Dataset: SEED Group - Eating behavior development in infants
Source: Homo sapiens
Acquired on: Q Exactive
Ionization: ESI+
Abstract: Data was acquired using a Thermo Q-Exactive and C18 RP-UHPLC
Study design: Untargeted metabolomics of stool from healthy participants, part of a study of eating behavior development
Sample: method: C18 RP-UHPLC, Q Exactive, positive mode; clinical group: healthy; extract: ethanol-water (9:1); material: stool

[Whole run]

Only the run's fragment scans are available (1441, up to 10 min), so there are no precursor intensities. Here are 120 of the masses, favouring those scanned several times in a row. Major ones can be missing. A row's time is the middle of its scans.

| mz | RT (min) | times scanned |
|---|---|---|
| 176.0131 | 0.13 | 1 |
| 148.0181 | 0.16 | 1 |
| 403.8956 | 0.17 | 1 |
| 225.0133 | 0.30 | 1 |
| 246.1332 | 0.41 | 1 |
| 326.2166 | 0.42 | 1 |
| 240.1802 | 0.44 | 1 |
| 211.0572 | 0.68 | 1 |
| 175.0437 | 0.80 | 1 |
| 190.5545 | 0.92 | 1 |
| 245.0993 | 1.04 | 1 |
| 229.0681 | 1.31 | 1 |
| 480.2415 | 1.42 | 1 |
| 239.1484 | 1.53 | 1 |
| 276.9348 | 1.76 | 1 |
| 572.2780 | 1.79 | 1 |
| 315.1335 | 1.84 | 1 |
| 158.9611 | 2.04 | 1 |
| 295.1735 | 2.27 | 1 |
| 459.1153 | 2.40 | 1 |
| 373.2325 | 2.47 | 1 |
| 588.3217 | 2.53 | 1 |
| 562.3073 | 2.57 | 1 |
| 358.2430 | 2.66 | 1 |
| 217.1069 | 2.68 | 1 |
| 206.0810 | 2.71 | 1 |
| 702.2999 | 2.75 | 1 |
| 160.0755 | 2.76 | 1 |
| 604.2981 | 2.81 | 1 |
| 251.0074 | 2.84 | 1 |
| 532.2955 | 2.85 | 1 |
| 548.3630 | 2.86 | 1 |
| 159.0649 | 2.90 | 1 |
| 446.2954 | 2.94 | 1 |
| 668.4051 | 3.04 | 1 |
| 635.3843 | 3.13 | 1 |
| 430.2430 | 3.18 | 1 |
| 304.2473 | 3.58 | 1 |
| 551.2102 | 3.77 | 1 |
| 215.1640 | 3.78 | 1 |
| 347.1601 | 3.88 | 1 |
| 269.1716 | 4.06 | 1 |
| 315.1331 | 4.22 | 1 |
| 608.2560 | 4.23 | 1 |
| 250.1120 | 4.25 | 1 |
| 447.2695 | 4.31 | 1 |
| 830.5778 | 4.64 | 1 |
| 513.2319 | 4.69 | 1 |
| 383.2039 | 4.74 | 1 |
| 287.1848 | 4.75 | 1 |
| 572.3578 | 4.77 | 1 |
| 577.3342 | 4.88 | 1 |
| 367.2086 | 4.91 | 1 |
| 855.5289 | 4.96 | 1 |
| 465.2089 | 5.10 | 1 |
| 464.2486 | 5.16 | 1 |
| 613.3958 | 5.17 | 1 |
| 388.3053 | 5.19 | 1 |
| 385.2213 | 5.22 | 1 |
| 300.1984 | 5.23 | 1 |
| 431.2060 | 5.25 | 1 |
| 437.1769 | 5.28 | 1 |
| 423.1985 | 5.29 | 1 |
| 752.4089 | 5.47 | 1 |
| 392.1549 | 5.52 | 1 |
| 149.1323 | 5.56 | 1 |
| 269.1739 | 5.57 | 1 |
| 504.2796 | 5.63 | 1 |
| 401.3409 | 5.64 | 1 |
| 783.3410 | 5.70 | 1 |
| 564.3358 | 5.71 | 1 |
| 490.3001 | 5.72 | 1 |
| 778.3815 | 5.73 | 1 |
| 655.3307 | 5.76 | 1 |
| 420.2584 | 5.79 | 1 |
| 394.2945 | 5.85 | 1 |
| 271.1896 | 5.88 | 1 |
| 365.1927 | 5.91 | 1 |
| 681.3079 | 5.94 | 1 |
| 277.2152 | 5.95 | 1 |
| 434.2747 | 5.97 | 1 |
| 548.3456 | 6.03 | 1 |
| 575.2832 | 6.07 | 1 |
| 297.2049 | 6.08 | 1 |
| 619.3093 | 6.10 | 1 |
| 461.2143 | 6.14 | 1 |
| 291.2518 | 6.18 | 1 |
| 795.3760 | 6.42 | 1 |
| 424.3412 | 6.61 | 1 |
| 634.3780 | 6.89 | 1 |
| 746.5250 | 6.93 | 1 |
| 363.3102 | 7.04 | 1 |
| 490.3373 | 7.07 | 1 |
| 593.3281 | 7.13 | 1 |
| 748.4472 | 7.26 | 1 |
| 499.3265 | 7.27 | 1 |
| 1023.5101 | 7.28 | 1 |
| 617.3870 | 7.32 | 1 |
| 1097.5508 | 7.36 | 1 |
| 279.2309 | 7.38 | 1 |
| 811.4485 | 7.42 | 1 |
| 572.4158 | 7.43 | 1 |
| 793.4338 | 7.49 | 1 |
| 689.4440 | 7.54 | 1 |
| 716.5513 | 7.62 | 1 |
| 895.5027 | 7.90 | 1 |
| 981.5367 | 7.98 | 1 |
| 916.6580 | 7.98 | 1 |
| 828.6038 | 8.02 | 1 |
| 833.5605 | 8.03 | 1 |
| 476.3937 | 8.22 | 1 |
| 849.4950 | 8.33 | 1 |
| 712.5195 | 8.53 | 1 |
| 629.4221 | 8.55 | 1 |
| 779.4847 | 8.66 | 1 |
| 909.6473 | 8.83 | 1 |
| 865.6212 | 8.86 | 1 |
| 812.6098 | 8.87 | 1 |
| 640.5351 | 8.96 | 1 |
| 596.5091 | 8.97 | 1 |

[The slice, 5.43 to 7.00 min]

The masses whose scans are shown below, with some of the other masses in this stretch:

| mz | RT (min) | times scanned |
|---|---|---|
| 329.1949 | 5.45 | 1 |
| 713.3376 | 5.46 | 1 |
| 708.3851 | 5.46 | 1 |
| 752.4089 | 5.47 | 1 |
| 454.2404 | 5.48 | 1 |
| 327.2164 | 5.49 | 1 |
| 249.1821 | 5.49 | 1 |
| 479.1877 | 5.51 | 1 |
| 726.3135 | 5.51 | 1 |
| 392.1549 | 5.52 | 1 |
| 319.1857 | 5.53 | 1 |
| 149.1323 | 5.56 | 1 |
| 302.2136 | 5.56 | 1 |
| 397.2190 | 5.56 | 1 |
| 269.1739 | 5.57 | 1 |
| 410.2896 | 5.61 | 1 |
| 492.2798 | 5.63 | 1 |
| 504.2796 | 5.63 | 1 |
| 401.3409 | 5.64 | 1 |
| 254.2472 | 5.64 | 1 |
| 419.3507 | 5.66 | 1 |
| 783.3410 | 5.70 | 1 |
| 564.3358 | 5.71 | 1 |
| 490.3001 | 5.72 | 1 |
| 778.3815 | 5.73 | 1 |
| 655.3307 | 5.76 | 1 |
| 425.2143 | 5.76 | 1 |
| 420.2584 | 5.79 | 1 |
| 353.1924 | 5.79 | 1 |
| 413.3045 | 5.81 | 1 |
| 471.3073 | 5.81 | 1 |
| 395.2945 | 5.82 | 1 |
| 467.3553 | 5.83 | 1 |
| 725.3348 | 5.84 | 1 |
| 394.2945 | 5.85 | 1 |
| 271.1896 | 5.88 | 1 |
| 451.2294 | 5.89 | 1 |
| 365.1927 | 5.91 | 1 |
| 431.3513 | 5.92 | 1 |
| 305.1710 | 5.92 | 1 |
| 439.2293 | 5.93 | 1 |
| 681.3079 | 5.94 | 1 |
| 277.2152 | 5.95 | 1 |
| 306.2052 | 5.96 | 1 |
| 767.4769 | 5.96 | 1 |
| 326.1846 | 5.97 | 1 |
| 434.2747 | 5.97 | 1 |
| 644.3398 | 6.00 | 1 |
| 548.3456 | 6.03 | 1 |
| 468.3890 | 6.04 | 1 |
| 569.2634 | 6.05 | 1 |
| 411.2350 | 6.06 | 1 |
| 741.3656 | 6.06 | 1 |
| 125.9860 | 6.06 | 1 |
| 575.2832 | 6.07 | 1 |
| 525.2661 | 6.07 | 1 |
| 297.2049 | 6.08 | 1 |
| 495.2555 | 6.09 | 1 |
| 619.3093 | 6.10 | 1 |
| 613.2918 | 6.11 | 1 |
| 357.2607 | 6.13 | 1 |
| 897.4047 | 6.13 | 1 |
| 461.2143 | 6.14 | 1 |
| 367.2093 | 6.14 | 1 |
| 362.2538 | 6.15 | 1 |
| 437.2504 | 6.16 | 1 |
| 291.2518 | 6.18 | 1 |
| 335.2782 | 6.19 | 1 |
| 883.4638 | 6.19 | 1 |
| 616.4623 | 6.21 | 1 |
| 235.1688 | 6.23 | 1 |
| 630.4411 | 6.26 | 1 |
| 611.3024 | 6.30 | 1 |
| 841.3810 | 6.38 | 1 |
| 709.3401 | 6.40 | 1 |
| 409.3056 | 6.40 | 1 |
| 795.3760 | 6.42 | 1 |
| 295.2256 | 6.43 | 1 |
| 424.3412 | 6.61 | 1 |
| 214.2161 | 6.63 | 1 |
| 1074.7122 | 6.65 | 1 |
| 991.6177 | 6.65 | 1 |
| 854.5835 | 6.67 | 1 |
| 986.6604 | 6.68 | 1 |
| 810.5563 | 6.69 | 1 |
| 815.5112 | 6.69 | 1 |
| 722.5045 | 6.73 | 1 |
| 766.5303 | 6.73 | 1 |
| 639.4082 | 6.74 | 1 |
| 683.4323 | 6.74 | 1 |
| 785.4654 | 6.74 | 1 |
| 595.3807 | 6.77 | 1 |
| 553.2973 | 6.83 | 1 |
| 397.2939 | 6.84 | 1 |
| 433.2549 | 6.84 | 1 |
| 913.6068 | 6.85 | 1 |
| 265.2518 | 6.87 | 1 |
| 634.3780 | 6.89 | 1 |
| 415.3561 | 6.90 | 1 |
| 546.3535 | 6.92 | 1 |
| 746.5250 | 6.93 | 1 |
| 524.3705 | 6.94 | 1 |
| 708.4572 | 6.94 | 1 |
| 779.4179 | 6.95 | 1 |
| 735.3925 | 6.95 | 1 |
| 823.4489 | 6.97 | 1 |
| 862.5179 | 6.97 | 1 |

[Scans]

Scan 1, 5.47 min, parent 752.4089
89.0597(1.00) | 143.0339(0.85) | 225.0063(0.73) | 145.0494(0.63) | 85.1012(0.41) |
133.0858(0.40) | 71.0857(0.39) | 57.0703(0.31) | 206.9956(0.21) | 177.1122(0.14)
Low-mass fragments fit 145.0494 C6H9O4+, 143.0339 C6H7O4+, 89.0597 C4H9O2+, 85.1012 C6H13+, 71.0857 C5H11+, 57.0703 C4H9+. Possible markers: 89.0597 (polyethylene glycol unit). No formula scored well. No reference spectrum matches.

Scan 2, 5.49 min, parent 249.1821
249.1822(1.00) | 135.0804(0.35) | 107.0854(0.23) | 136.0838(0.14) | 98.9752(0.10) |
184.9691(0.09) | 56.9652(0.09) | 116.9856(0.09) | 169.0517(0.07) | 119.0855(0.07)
Ion formula C14H26NaO2+; adduct and structure open. Another ion of the same compound would help confirm this.

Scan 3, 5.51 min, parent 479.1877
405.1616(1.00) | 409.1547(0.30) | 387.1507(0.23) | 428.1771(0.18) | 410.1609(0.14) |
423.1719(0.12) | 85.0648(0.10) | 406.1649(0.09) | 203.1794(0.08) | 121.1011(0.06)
Low-mass fragments fit 121.1011 C9H13+, 85.0648 C5H9O+. No formula scored well. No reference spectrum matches.

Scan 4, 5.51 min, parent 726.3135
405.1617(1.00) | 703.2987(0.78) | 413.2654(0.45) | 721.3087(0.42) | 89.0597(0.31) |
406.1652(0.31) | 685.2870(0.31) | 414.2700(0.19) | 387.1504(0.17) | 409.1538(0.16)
Low-mass fragments fit 89.0597 C4H9O2+. Possible markers: 89.0597 (polyethylene glycol unit). No formula scored well. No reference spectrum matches.

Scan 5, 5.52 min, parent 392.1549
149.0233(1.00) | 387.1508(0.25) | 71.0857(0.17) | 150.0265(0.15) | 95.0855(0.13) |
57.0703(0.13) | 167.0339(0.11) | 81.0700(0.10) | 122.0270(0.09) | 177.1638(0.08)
Candidate ion formulas, none certain: C16H26NO10+, score 0.64. The first would be C16H22O10 as [M+NH4]+. Under C16H26NO10+: assigned ions: 177.1638 C13H21+, 167.0339 C8H7O4+, 149.0233 C8H5O3+, 95.0855 C7H11+, 81.0700 C6H9+, 71.0857 C5H11+, 57.0703 C4H9+. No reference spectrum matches.

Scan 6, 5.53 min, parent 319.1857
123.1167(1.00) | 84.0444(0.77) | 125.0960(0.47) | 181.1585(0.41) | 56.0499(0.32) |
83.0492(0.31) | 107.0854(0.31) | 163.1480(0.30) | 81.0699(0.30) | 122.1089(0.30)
C14H27N2O6+; most likely C14H23NO6 as [M+NH4]+. No structure assigned. Another ion of the same compound would help confirm this. Confidence 0.90.
Peak assignments: 181.1585 = C12H21O+; 163.1480 = C12H19+; 125.0960 = C8H13O+; 123.1167 = C9H15+; 107.0854 = C8H11+; 84.0444 = C4H6NO+; 83.0492 = C5H7O+; 81.0699 = C6H9+; 56.0499 = C3H6N+

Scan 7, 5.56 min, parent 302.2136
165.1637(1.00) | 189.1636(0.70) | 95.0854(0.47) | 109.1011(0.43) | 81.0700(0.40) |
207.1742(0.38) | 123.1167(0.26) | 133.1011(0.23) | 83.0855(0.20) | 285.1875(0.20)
Tentative composition C16H32NO2S+. Confidence 0.81.
Peak assignments: 285.1875 = C16H29O2S+; 207.1742 = C14H23O+; 189.1636 = C14H21+; 165.1637 = C12H21+; 123.1167 = C9H15+; 109.1011 = C8H13+; 95.0854 = C7H11+; 83.0855 = C6H11+; 81.0700 = C6H9+

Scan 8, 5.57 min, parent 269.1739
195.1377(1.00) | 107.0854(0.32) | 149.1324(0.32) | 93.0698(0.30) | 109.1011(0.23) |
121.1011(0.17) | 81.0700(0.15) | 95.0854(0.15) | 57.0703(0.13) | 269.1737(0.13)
C15H25O4+; most likely C15H24O4 as [M+H]+. No structure assigned. Confidence 0.75.
Peak assignments: 269.1737 = C15H25O4+ (precursor); 195.1377 = C12H19O2+; 149.1324 = C11H17+; 121.1011 = C9H13+; 109.1011 = C8H13+; 107.0854 = C8H11+; 95.0854 = C7H11+; 93.0698 = C7H9+; 81.0700 = C6H9+; 57.0703 = C4H9+

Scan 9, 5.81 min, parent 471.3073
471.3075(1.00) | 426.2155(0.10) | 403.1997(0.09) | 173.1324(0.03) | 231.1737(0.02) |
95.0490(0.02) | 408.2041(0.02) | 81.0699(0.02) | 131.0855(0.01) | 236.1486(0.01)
Low-mass fragments fit 173.1324 C13H17+, 131.0855 C10H11+, 95.0490 C6H7O+, 81.0699 C6H9+. No formula scored well. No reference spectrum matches.

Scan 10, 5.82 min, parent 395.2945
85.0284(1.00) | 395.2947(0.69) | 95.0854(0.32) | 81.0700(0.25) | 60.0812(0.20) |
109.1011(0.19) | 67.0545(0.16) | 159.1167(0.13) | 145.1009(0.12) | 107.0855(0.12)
Tentative composition C27H39O2+. Confidence 0.82.
Peak assignments: 395.2947 = C27H39O2+ (precursor); 159.1167 = C12H15+; 145.1009 = C11H13+; 109.1011 = C8H13+; 107.0855 = C8H11+; 95.0854 = C7H11+; 85.0284 = C4H5O2+; 81.0700 = C6H9+; 67.0545 = C5H7+

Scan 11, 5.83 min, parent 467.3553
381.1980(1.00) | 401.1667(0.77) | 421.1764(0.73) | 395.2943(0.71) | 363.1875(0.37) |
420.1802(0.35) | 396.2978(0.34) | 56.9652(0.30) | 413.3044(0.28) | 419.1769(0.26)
No formula scored well. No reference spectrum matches.

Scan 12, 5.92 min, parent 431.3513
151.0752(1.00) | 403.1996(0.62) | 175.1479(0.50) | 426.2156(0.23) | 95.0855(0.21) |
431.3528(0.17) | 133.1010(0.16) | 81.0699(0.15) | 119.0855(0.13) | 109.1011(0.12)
Tentative composition C28H47O3+. Confidence 0.81.
Peak assignments: 431.3528 = C28H47O3+ (precursor); 175.1479 = C13H19+; 151.0752 = C9H11O2+; 119.0855 = C9H11+; 109.1011 = C8H13+; 95.0855 = C7H11+; 81.0699 = C6H9+

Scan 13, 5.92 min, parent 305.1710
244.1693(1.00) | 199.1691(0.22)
Tentative composition C16H26NaO4+. Another ion of the same compound would help confirm this.

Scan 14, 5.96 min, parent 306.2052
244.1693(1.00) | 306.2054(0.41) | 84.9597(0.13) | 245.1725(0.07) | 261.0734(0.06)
C18H28NO3+; most likely C18H27NO3 as [M+H]+. No structure assigned. Confidence 0.78.
Peak assignments: 306.2054 = C18H28NO3+ (precursor); 244.1693 = C16H22NO+

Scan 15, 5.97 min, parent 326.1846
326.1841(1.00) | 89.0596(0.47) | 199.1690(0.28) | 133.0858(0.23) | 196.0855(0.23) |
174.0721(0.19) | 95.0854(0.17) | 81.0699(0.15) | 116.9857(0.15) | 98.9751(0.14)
Low-mass fragments fit 95.0854 C7H11+, 89.0596 C4H9O2+, 81.0699 C6H9+. Possible markers: 89.0596 (polyethylene glycol unit). No formula scored well. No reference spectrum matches.

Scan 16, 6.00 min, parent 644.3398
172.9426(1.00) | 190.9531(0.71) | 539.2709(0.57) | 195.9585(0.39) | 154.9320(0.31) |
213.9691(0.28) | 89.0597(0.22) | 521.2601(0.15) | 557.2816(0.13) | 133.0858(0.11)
Low-mass fragments fit 89.0597 C4H9O2+. Possible markers: 89.0597 (polyethylene glycol unit). No formula scored well. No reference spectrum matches.

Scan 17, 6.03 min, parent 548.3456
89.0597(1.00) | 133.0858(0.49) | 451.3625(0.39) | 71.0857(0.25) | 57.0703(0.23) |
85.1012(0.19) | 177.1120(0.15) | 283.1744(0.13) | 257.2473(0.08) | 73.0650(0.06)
Tentatively CCCCCCCCCCCCOCCOCCOCCOCCOCCOCCOS(=O)(=O)O or a related isomer (C24H50O10S, [M+NH4]+). Confidence 0.58.
Peak assignments: 451.3625 = C24H51O7+; 283.1744 = C12H27O7+; 257.2473 = C16H33O2+; 177.1120 = C8H17O4+; 89.0597 = C4H9O2+; 85.1012 = C6H13+; 73.0650 = C4H9O+; 71.0857 = C5H11+; 57.0703 = C4H9+

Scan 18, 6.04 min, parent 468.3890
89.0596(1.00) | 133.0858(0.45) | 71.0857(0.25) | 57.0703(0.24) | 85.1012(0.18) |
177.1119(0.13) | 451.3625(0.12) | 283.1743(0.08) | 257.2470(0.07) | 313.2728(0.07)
Tentatively Hexaethylene glycol monododecyl ether, CCCCCCCCCCCCOCCOCCOCCOCCOCCOCCO or a related isomer (C24H50O7, [M+NH4]+). Confidence 0.56. Likely class: Organooxygen compounds.
Peak assignments: 451.3625 = C24H51O7+; 283.1743 = C12H27O7+; 257.2470 = C16H33O2+; 85.1012 = C6H13+; 71.0857 = C5H11+; 57.0703 = C4H9+

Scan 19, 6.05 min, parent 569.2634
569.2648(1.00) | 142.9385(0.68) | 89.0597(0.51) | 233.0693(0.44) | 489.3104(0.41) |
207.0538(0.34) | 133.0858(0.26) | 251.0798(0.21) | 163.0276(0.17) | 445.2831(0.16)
Low-mass fragments fit 89.0597 C4H9O2+. Possible markers: 89.0597 (polyethylene glycol unit). No formula scored well. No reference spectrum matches.

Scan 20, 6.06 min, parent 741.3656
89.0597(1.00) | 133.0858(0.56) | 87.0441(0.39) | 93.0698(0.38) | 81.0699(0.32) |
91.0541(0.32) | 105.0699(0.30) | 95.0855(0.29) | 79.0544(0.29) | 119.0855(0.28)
Low-mass fragments fit 119.0855 C9H11+, 105.0699 C8H9+, 95.0855 C7H11+, 93.0698 C7H9+, 91.0541 C7H7+, 89.0597 C4H9O2+, 87.0441 C4H7O2+, 81.0699 C6H9+, 79.0544 C6H7+. Possible markers: 91.0541 (benzyl or tropylium), 89.0597 (polyethylene glycol unit). Candidate ion formulas, none certain: C32H57N2O17+, score 0.12; C37H57O15+, score 0.11. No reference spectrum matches.

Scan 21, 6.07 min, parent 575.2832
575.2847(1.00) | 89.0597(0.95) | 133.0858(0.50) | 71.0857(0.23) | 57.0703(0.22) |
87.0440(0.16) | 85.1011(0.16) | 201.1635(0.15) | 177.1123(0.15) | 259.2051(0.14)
Appears at about the same time as scan 17, and together they fit one molecule, C24H50O10S, as [M+NH4]+ there and [M+2Na-H]+ here. From this scan alone: Low-mass fragments fit 89.0597 C4H9O2+, 87.0440 C4H7O2+, 85.1011 C6H13+, 71.0857 C5H11+, 57.0703 C4H9+. Possible markers: 89.0597 (polyethylene glycol unit). Candidate ion formulas, none certain: C31H43O10+, score 0.45. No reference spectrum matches.

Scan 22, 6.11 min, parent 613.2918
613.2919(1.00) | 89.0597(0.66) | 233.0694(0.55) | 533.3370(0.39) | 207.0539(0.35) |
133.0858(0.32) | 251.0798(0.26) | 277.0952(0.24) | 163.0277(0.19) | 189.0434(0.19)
Losses from the precursor: SO3 to 533.3370. Low-mass fragments fit 89.0597 C4H9O2+. Possible markers: 89.0597 (polyethylene glycol unit). No formula scored well. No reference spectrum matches.

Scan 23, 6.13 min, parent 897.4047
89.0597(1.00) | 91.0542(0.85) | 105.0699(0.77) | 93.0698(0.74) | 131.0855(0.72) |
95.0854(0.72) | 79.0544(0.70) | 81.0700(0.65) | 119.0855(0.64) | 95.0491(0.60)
Low-mass fragments fit 131.0855 C10H11+, 119.0855 C9H11+, 105.0699 C8H9+, 95.0854 C7H11+, 95.0491 C6H7O+, 93.0698 C7H9+, 91.0542 C7H7+, 89.0597 C4H9O2+, 81.0700 C6H9+, 79.0544 C6H7+. Possible markers: 91.0542 (benzyl or tropylium), 89.0597 (polyethylene glycol unit). No formula scored well. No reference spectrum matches.

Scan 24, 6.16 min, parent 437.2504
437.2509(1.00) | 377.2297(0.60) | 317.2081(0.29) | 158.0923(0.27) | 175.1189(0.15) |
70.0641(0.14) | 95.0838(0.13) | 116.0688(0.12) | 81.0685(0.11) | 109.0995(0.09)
Losses from the precursor: C2H4O2 to 377.2297. Low-mass fragments fit 158.0923 C6H12N3O2+. No formula scored well. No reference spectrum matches.

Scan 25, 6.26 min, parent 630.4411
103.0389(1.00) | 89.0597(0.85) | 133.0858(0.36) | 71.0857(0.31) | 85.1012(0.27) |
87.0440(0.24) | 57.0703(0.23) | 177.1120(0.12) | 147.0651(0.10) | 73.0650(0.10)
Tentatively CCCCCCCCCCOCCOCCOCCOCCOCCOCCOCCOCCOCCOCC(=O)O or a related isomer (C30H60O12, [M+NH4]+). Confidence 0.70. Likely class: Carboxylic acids and derivatives.
Peak assignments: 177.1120 = C8H17O4+; 147.0651 = C6H11O4+; 103.0389 = C4H7O3+; 89.0597 = C4H9O2+; 87.0440 = C4H7O2+; 85.1012 = C6H13+; 73.0650 = C4H9O+; 71.0857 = C5H11+; 57.0703 = C4H9+

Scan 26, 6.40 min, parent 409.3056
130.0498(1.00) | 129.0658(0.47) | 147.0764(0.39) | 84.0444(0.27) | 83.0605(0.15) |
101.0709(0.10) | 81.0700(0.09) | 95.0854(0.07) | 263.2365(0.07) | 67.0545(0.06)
A weak lead: FA 18:2 amide of glutamine, C23H40N2O4, [M+H]+. Confidence 0.54.
Peak assignments: 263.2365 = C18H31O+; 147.0764 = C5H11N2O3+; 130.0498 = C5H8NO3+; 129.0658 = C5H9N2O2+; 101.0709 = C4H9N2O+; 95.0854 = C7H11+; 84.0444 = C4H6NO+; 83.0605 = C4H7N2+; 81.0700 = C6H9+; 67.0545 = C5H7+

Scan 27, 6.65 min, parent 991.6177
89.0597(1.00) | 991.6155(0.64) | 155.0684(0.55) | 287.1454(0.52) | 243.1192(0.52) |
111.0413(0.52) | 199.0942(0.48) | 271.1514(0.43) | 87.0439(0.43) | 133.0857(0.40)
Tentatively CCCCCCCCCc1ccc(OCCOCCOCCOCCOCCOCCOCCOCCOCCOCCOCCOCCOCCOCCOCCOCCOCCO)cc1 or a related isomer (C49H92O18, [M+Na]+). Another ion of the same compound would help confirm this. Confidence 0.52.
Peak assignments: 991.6155 = C49H92NaO18+ (precursor); 287.1454 = C12H24NaO6+; 271.1514 = C12H24NaO5+; 243.1192 = C10H20NaO5+; 199.0942 = C8H16NaO4+; 155.0684 = C6H12NaO3+; 111.0413 = C4H8NaO2+; 89.0597 = C4H9O2+; 87.0439 = C4H7O2+

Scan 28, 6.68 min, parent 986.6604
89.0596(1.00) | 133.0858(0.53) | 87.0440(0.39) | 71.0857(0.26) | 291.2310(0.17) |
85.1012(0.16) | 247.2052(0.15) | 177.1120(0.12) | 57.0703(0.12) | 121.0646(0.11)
Comes out with scan 27, and together they fit one molecule, C49H92O18, as [M+Na]+ there and [M+NH4]+ here. Tentatively CCCCCCCCCc1ccc(OCCOCCOCCOCCOCCOCCOCCOCCOCCOCCOCCOCCOCCOCCOCCOCCOCCO)cc1 or a related isomer (C49H92O18, [M+NH4]+). Confidence 0.52.
Structure candidates for C49H92O18 [M+NH4]+, most likely first: CCCCCCCCCc1ccc(OCCOCCOCCOCCOCCOCCOCCOCCOCCOCCOCCOCCOCCOCCOCCOCCOCCO)cc1: 37%; CCCCCCC(C)(C)c1ccc(OCCOCCOCCOCCOCCOCCOCCOCCOCCOCCOCCOCCOCCOCCOCCOCCOCCO)cc1: 8%; CCCCCC(C)(CC)c1ccc(OCCOCCOCCOCCOCCOCCOCCOCCOCCOCCOCCOCCOCCOCCOCCOCCOCCO)cc1: 7%; not listed: 48%
Peak assignments: 291.2310 = C19H31O2+; 247.2052 = C17H27O+; 177.1120 = C8H17O4+; 121.0646 = C8H9O+; 89.0596 = C4H9O2+; 87.0440 = C4H7O2+; 85.1012 = C6H13+; 71.0857 = C5H11+; 57.0703 = C4H9+

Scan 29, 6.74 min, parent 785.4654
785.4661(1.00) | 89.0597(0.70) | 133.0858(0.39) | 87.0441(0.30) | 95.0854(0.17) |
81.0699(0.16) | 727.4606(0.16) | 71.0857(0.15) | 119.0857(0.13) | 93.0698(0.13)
Tentatively CCCCCCCCCc1ccc(OCCOCCOCCOCCOCCOCCOCCOCCOCCOCCOCCOCC(=O)O)cc1 or a related isomer (C39H70O14, [M+Na]+). Another ion of the same compound would help confirm this. Confidence 0.52.
Peak assignments: 785.4661 = C39H70NaO14+ (precursor); 119.0857 = C9H11+; 95.0854 = C7H11+; 93.0698 = C7H9+; 89.0597 = C4H9O2+; 87.0441 = C4H7O2+; 81.0699 = C6H9+; 71.0857 = C5H11+

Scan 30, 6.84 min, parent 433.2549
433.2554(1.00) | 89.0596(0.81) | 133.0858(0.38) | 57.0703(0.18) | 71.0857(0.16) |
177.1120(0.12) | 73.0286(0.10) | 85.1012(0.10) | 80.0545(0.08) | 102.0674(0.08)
Tentative composition C23H38NaO6+. Another ion of the same compound would help confirm this. Confidence 0.53.
Peak assignments: 433.2554 = C23H38NaO6+ (precursor); 85.1012 = C6H13+; 73.0286 = C3H5O2+; 71.0857 = C5H11+; 57.0703 = C4H9+

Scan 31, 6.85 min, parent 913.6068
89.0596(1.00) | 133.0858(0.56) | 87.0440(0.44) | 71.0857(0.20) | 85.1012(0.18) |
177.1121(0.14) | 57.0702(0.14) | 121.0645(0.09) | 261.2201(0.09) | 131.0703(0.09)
C44H90NaO17+; most likely C44H90O17 as [M+Na]+. No structure assigned. Another ion of the same compound would help confirm this. Confidence 0.73.
Peak assignments: 261.2201 = C18H29O+; 177.1121 = C8H17O4+; 131.0703 = C6H11O3+; 121.0645 = C8H9O+; 89.0596 = C4H9O2+; 87.0440 = C4H7O2+; 85.1012 = C6H13+; 71.0857 = C5H11+; 57.0702 = C4H9+

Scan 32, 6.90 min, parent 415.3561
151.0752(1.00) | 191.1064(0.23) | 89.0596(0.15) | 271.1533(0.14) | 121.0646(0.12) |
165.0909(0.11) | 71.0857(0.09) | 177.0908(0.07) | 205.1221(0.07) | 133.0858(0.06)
Tentative composition C28H47O2+. Confidence 0.84. Likely class: Prenol lipids. This scan alone may not settle the call.
Structure candidates for C28H46O2 [M+H]+, most likely first: CC(C)=CCCC(C)CCCC(C)CCCC1(C)CCc2cc(O)c(C)c(C)c2O1: 20%; CC(C)=CCCC(C)CCCC(C)CCCC1(C)CCc2c(C)c(O)cc(C)c2O1: 9%; not listed: 71%
Peak assignments: 205.1221 = C13H17O2+; 191.1064 = C12H15O2+; 177.0908 = C11H13O2+; 165.0909 = C10H13O2+; 151.0752 = C9H11O2+; 121.0646 = C8H9O+; 71.0857 = C5H11+

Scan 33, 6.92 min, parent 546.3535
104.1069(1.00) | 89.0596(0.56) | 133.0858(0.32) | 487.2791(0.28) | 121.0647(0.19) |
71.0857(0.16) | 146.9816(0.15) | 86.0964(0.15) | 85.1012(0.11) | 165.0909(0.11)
C26H54NNaO7P+; most likely C26H54NO7P as [M+Na]+. No structure assigned. This scan alone may not settle the call. Confidence 0.80.
Peak assignments: 487.2791 = C23H45NaO7P+; 165.0909 = C10H13O2+; 146.9816 = C2H5NaO4P+; 121.0647 = C8H9O+; 104.1069 = C5H14NO+; 86.0964 = C5H12N+; 85.1012 = C6H13+; 71.0857 = C5H11+

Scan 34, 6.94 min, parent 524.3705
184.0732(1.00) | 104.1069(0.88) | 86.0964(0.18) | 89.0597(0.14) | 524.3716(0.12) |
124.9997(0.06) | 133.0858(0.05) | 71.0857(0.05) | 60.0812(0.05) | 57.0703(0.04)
Comes out with scan 33, and together they fit one molecule, C26H54NO7P, as [M+Na]+ there and [M+H]+ here. Level 3: LPC 18:0 | C26H54NO7P | [M+H]+. The spectrum gives chain length, not branching or attachment site.
Peak assignments: 524.3716 = C26H55NO7P+ (precursor); 184.0732 = C5H15NO4P+; 124.9997 = C2H6O4P+; 104.1069 = C5H14NO+; 86.0964 = C5H12N+; 71.0857 = C5H11+; 60.0812 = C3H10N+; 57.0703 = C4H9+

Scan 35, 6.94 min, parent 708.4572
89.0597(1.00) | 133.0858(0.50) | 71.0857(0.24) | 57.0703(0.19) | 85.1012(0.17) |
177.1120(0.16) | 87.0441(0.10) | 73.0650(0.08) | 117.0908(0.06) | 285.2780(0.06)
Tentatively CCCCCCCCCCCCCCOCCOCCOCCOCCOCCOCCOCCOCCOCCOS(=O)(=O)O or a related isomer (C32H66O13S, [M+NH4]+). Confidence 0.52. Likely class: Organic sulfuric acids and derivatives.
Peak assignments: 285.2780 = C18H37O2+; 177.1120 = C8H17O4+; 117.0908 = C6H13O2+; 89.0597 = C4H9O2+; 87.0441 = C4H7O2+; 85.1012 = C6H13+; 73.0650 = C4H9O+; 71.0857 = C5H11+; 57.0703 = C4H9+

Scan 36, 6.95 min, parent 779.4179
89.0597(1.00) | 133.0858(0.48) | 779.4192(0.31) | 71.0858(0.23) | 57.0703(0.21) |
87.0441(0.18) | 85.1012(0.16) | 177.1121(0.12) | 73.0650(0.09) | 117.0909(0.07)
Low-mass fragments fit 117.0909 C6H13O2+, 89.0597 C4H9O2+, 87.0441 C4H7O2+, 85.1012 C6H13+, 73.0650 C4H9O+, 71.0858 C5H11+, 57.0703 C4H9+. Possible markers: 89.0597 (polyethylene glycol unit). No formula scored well. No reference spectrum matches.

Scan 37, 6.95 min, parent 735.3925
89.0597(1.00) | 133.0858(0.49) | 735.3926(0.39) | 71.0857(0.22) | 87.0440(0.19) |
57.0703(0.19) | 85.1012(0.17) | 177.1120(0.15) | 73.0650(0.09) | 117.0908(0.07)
Comes out with scan 35, and together they fit one molecule, C32H66O13S, as [M+NH4]+ there and [M+2Na-H]+ here. Without that clue: Low-mass fragments fit 117.0908 C6H13O2+, 89.0597 C4H9O2+, 87.0440 C4H7O2+, 85.1012 C6H13+, 73.0650 C4H9O+, 71.0857 C5H11+, 57.0703 C4H9+. Possible markers: 89.0597 (polyethylene glycol unit). Candidate ion formulas, none certain: C39H59O13+, score 0.36; C37H60NaO13+, score 0.10. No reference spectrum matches.

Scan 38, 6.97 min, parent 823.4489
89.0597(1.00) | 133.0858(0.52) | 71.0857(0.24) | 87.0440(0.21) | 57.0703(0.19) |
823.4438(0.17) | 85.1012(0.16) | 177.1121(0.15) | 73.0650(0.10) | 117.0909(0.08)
Low-mass fragments fit 117.0909 C6H13O2+, 89.0597 C4H9O2+, 87.0440 C4H7O2+, 85.1012 C6H13+, 73.0650 C4H9O+, 71.0857 C5H11+, 57.0703 C4H9+. Possible markers: 89.0597 (polyethylene glycol unit). No formula scored well. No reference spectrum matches.

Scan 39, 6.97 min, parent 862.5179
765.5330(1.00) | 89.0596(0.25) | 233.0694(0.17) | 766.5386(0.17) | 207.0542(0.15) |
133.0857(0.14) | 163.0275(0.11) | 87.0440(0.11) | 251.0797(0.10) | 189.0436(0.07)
Tentative composition C40H82NO14P2+. Another ion of the same compound would help confirm this.

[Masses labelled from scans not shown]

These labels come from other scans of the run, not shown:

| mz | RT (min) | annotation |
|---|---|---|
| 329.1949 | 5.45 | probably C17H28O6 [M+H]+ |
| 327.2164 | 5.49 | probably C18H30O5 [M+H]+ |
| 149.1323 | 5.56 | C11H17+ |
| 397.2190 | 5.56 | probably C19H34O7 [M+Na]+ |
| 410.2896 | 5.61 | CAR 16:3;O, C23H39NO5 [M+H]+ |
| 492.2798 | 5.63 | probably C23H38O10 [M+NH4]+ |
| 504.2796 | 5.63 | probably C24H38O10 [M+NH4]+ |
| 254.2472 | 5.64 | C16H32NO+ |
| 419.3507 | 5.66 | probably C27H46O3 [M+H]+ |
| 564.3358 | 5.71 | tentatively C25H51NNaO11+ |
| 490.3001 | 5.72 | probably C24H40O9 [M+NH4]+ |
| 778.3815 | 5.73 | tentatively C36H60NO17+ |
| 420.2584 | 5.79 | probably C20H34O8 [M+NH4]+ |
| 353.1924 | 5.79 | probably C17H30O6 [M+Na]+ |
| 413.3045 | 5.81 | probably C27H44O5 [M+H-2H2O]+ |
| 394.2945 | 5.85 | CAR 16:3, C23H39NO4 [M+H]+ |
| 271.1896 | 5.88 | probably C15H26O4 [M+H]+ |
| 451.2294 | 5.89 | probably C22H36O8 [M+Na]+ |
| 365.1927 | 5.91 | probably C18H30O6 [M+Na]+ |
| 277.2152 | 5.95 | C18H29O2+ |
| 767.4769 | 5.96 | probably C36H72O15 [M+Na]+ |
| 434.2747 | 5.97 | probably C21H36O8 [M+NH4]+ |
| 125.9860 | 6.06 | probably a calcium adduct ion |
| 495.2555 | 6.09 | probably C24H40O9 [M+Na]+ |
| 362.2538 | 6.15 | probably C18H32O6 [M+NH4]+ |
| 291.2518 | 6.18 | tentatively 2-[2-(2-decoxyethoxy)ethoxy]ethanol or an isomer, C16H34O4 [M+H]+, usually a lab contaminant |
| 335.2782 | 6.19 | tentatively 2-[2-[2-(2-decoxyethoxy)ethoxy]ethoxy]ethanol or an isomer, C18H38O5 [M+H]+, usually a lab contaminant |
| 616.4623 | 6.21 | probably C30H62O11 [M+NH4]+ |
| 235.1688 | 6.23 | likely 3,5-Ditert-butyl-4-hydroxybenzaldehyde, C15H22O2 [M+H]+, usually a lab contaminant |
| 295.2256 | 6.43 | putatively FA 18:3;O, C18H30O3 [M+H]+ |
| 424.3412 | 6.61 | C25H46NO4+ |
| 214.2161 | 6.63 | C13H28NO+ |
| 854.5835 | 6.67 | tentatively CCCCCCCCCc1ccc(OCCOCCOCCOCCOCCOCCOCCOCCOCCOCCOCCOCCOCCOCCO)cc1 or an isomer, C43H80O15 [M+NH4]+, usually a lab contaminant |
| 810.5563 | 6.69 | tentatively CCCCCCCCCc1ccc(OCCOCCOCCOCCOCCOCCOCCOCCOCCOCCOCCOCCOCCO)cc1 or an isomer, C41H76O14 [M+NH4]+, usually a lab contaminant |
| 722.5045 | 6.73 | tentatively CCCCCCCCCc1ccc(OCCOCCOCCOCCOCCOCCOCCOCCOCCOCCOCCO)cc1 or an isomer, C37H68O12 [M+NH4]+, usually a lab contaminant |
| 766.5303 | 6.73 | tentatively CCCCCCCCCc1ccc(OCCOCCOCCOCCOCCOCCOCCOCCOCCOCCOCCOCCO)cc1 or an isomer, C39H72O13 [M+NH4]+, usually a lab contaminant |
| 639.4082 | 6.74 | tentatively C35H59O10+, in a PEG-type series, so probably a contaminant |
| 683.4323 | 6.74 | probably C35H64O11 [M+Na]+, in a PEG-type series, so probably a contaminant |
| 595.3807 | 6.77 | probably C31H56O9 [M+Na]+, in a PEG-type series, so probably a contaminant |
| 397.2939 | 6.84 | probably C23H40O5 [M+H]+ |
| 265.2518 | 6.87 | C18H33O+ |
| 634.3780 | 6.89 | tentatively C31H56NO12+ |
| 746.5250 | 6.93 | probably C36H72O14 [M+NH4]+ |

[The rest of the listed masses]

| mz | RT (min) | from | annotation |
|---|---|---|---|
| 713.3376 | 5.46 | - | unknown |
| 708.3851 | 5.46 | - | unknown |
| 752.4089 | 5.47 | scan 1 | unknown |
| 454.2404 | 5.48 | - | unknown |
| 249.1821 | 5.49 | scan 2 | probably C14H26NaO2+ |
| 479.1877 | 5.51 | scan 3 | unknown |
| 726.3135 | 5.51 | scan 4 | unknown |
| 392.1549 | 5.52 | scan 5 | unknown |
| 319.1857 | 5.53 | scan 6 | probably C14H23NO6 [M+NH4]+ |
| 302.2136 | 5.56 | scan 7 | tentatively C16H32NO2S+ |
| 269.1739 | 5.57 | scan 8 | probably C15H24O4 [M+H]+ |
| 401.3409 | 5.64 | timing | probably [M+H-H2O]+ of the molecule that gives 419.3507 (C27H46O3) |
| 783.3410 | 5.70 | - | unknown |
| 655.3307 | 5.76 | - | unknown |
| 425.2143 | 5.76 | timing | probably [M+Na]+ of the molecule that gives 420.2584 (C20H34O8) |
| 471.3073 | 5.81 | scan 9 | unknown |
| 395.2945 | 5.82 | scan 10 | tentatively C27H39O2+ |
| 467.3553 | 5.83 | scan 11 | unknown |
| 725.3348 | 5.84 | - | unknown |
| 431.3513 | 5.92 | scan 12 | tentatively C28H47O3+ |
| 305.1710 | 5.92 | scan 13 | tentatively C16H26NaO4+ |
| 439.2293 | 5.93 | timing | probably [M+Na]+ of the molecule that gives 434.2747 (C21H36O8) |
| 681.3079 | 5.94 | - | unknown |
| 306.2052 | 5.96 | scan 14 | probably C18H27NO3 [M+H]+ |
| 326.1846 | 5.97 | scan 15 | unknown |
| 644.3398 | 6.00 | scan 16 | unknown |
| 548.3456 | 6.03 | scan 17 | tentatively CCCCCCCCCCCCOCCOCCOCCOCCOCCOCCOS(=O)(=O)O or an isomer, C24H50O10S [M+NH4]+, usually a lab contaminant |
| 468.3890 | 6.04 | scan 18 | tentatively Hexaethylene glycol monododecyl ether or an isomer, C24H50O7 [M+NH4]+, usually a lab contaminant |
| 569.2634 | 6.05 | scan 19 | unknown |
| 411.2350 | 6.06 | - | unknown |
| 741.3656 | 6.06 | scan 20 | unknown |
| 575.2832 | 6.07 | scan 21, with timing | probably [M+2Na-H]+ of the molecule that gives 548.3456 (tentatively CCCCCCCCCCCCOCCOCCOCCOCCOCCOCCOS(=O)(=O)O or an isomer), usually a lab contaminant |
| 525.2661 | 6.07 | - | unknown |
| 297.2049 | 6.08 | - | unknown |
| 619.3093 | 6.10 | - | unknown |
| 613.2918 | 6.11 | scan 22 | unknown |
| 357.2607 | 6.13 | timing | probably [M+Na]+ of the molecule that gives 335.2782 (C18H38O5), usually a lab contaminant |
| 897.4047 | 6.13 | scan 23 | unknown |
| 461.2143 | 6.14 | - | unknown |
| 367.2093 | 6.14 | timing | probably [M+Na]+ of the molecule that gives 362.2538 (C18H32O6) |
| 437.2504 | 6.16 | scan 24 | unknown |
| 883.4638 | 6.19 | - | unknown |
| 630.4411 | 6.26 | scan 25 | tentatively CCCCCCCCCCOCCOCCOCCOCCOCCOCCOCCOCCOCCOCC(=O)O or an isomer, C30H60O12 [M+NH4]+, usually a lab contaminant |
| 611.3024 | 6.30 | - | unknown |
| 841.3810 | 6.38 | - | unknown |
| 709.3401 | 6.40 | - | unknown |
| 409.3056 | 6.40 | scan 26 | tentatively FA 18:2 amide of glutamine, C23H40N2O4 [M+H]+ |
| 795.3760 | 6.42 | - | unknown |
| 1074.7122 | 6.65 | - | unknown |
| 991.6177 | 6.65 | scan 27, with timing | probably [M+Na]+ of the molecule that gives 986.6604 (C49H92O18), usually a lab contaminant |
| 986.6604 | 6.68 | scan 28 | tentatively CCCCCCCCCc1ccc(OCCOCCOCCOCCOCCOCCOCCOCCOCCOCCOCCOCCOCCOCCOCCOCCOCCO)cc1 or an isomer, C49H92O18 [M+NH4]+, usually a lab contaminant |
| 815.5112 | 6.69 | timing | probably [M+Na]+ of the molecule that gives 810.5563 (C41H76O14), usually a lab contaminant |
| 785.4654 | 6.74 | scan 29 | tentatively CCCCCCCCCc1ccc(OCCOCCOCCOCCOCCOCCOCCOCCOCCOCCOCCOCC(=O)O)cc1 or an isomer, C39H70O14 [M+Na]+, usually a lab contaminant |
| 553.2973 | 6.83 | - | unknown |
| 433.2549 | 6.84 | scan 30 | tentatively C23H38NaO6+ |
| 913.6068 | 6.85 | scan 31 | probably C44H90O17 [M+Na]+ |
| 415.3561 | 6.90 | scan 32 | tentatively C28H47O2+ |
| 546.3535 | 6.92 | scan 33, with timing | probably [M+Na]+ of the molecule that gives 524.3705 (LPC 18:0) |
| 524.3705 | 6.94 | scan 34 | LPC 18:0, C26H54NO7P [M+H]+ |
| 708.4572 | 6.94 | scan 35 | tentatively CCCCCCCCCCCCCCOCCOCCOCCOCCOCCOCCOCCOCCOCCOS(=O)(=O)O or an isomer, C32H66O13S [M+NH4]+, usually a lab contaminant |
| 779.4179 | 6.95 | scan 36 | unknown |
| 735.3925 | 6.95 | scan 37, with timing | probably [M+2Na-H]+ of the molecule that gives 708.4572 (C32H66O13S), usually a lab contaminant |
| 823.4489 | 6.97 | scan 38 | unknown |
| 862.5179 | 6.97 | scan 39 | tentatively C40H82NO14P2+ |

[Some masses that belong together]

- At 5.66 min, 2 masses probably come from one molecule, C27H46O3: 419.3507 [M+H]+ and 401.3409 [M+H-H2O]+.
- At 5.79 min, 2 masses probably come from one molecule, C20H34O8: 420.2584 [M+NH4]+ and 425.2143 [M+Na]+.
- At 5.97 min, 2 masses probably come from one molecule, C21H36O8: 434.2747 [M+NH4]+ and 439.2293 [M+Na]+.
- At 6.03 min, 2 masses probably come from one molecule, tentatively CCCCCCCCCCCCOCCOCCOCCOCCOCCOCCOS(=O)(=O)O or an isomer (C24H50O10S), usually a lab contaminant: 548.3456 [M+NH4]+ and 575.2832 [M+2Na-H]+.
- At 6.15 min, 2 masses probably come from one molecule, C18H32O6: 362.2538 [M+NH4]+ and 367.2093 [M+Na]+.
- At 6.19 min, 2 masses probably come from one molecule, tentatively 2-[2-[2-(2-decoxyethoxy)ethoxy]ethoxy]ethanol or an isomer (C18H38O5), usually a lab contaminant: 335.2782 [M+H]+ and 357.2607 [M+Na]+.
- At 6.68 min, 2 masses probably come from one molecule, tentatively CCCCCCCCCc1ccc(OCCOCCOCCOCCOCCOCCOCCOCCOCCOCCOCCOCCOCCOCCOCCOCCOCCO)cc1 or an isomer (C49H92O18), usually a lab contaminant: 986.6604 [M+NH4]+ and 991.6177 [M+Na]+.
- At 6.69 min, 2 masses probably come from one molecule, tentatively CCCCCCCCCc1ccc(OCCOCCOCCOCCOCCOCCOCCOCCOCCOCCOCCOCCOCCO)cc1 or an isomer (C41H76O14), usually a lab contaminant: 810.5563 [M+NH4]+ and 815.5112 [M+Na]+.
- At 6.94 min, 2 masses probably come from one molecule, LPC 18:0 (C26H54NO7P): 524.3705 [M+H]+ and 546.3535 [M+Na]+.
- At 6.94 min, 2 masses probably come from one molecule, tentatively CCCCCCCCCCCCCCOCCOCCOCCOCCOCCOCCOCCOCCOCCOS(=O)(=O)O or an isomer (C32H66O13S), usually a lab contaminant: 708.4572 [M+NH4]+ and 735.3925 [M+2Na-H]+.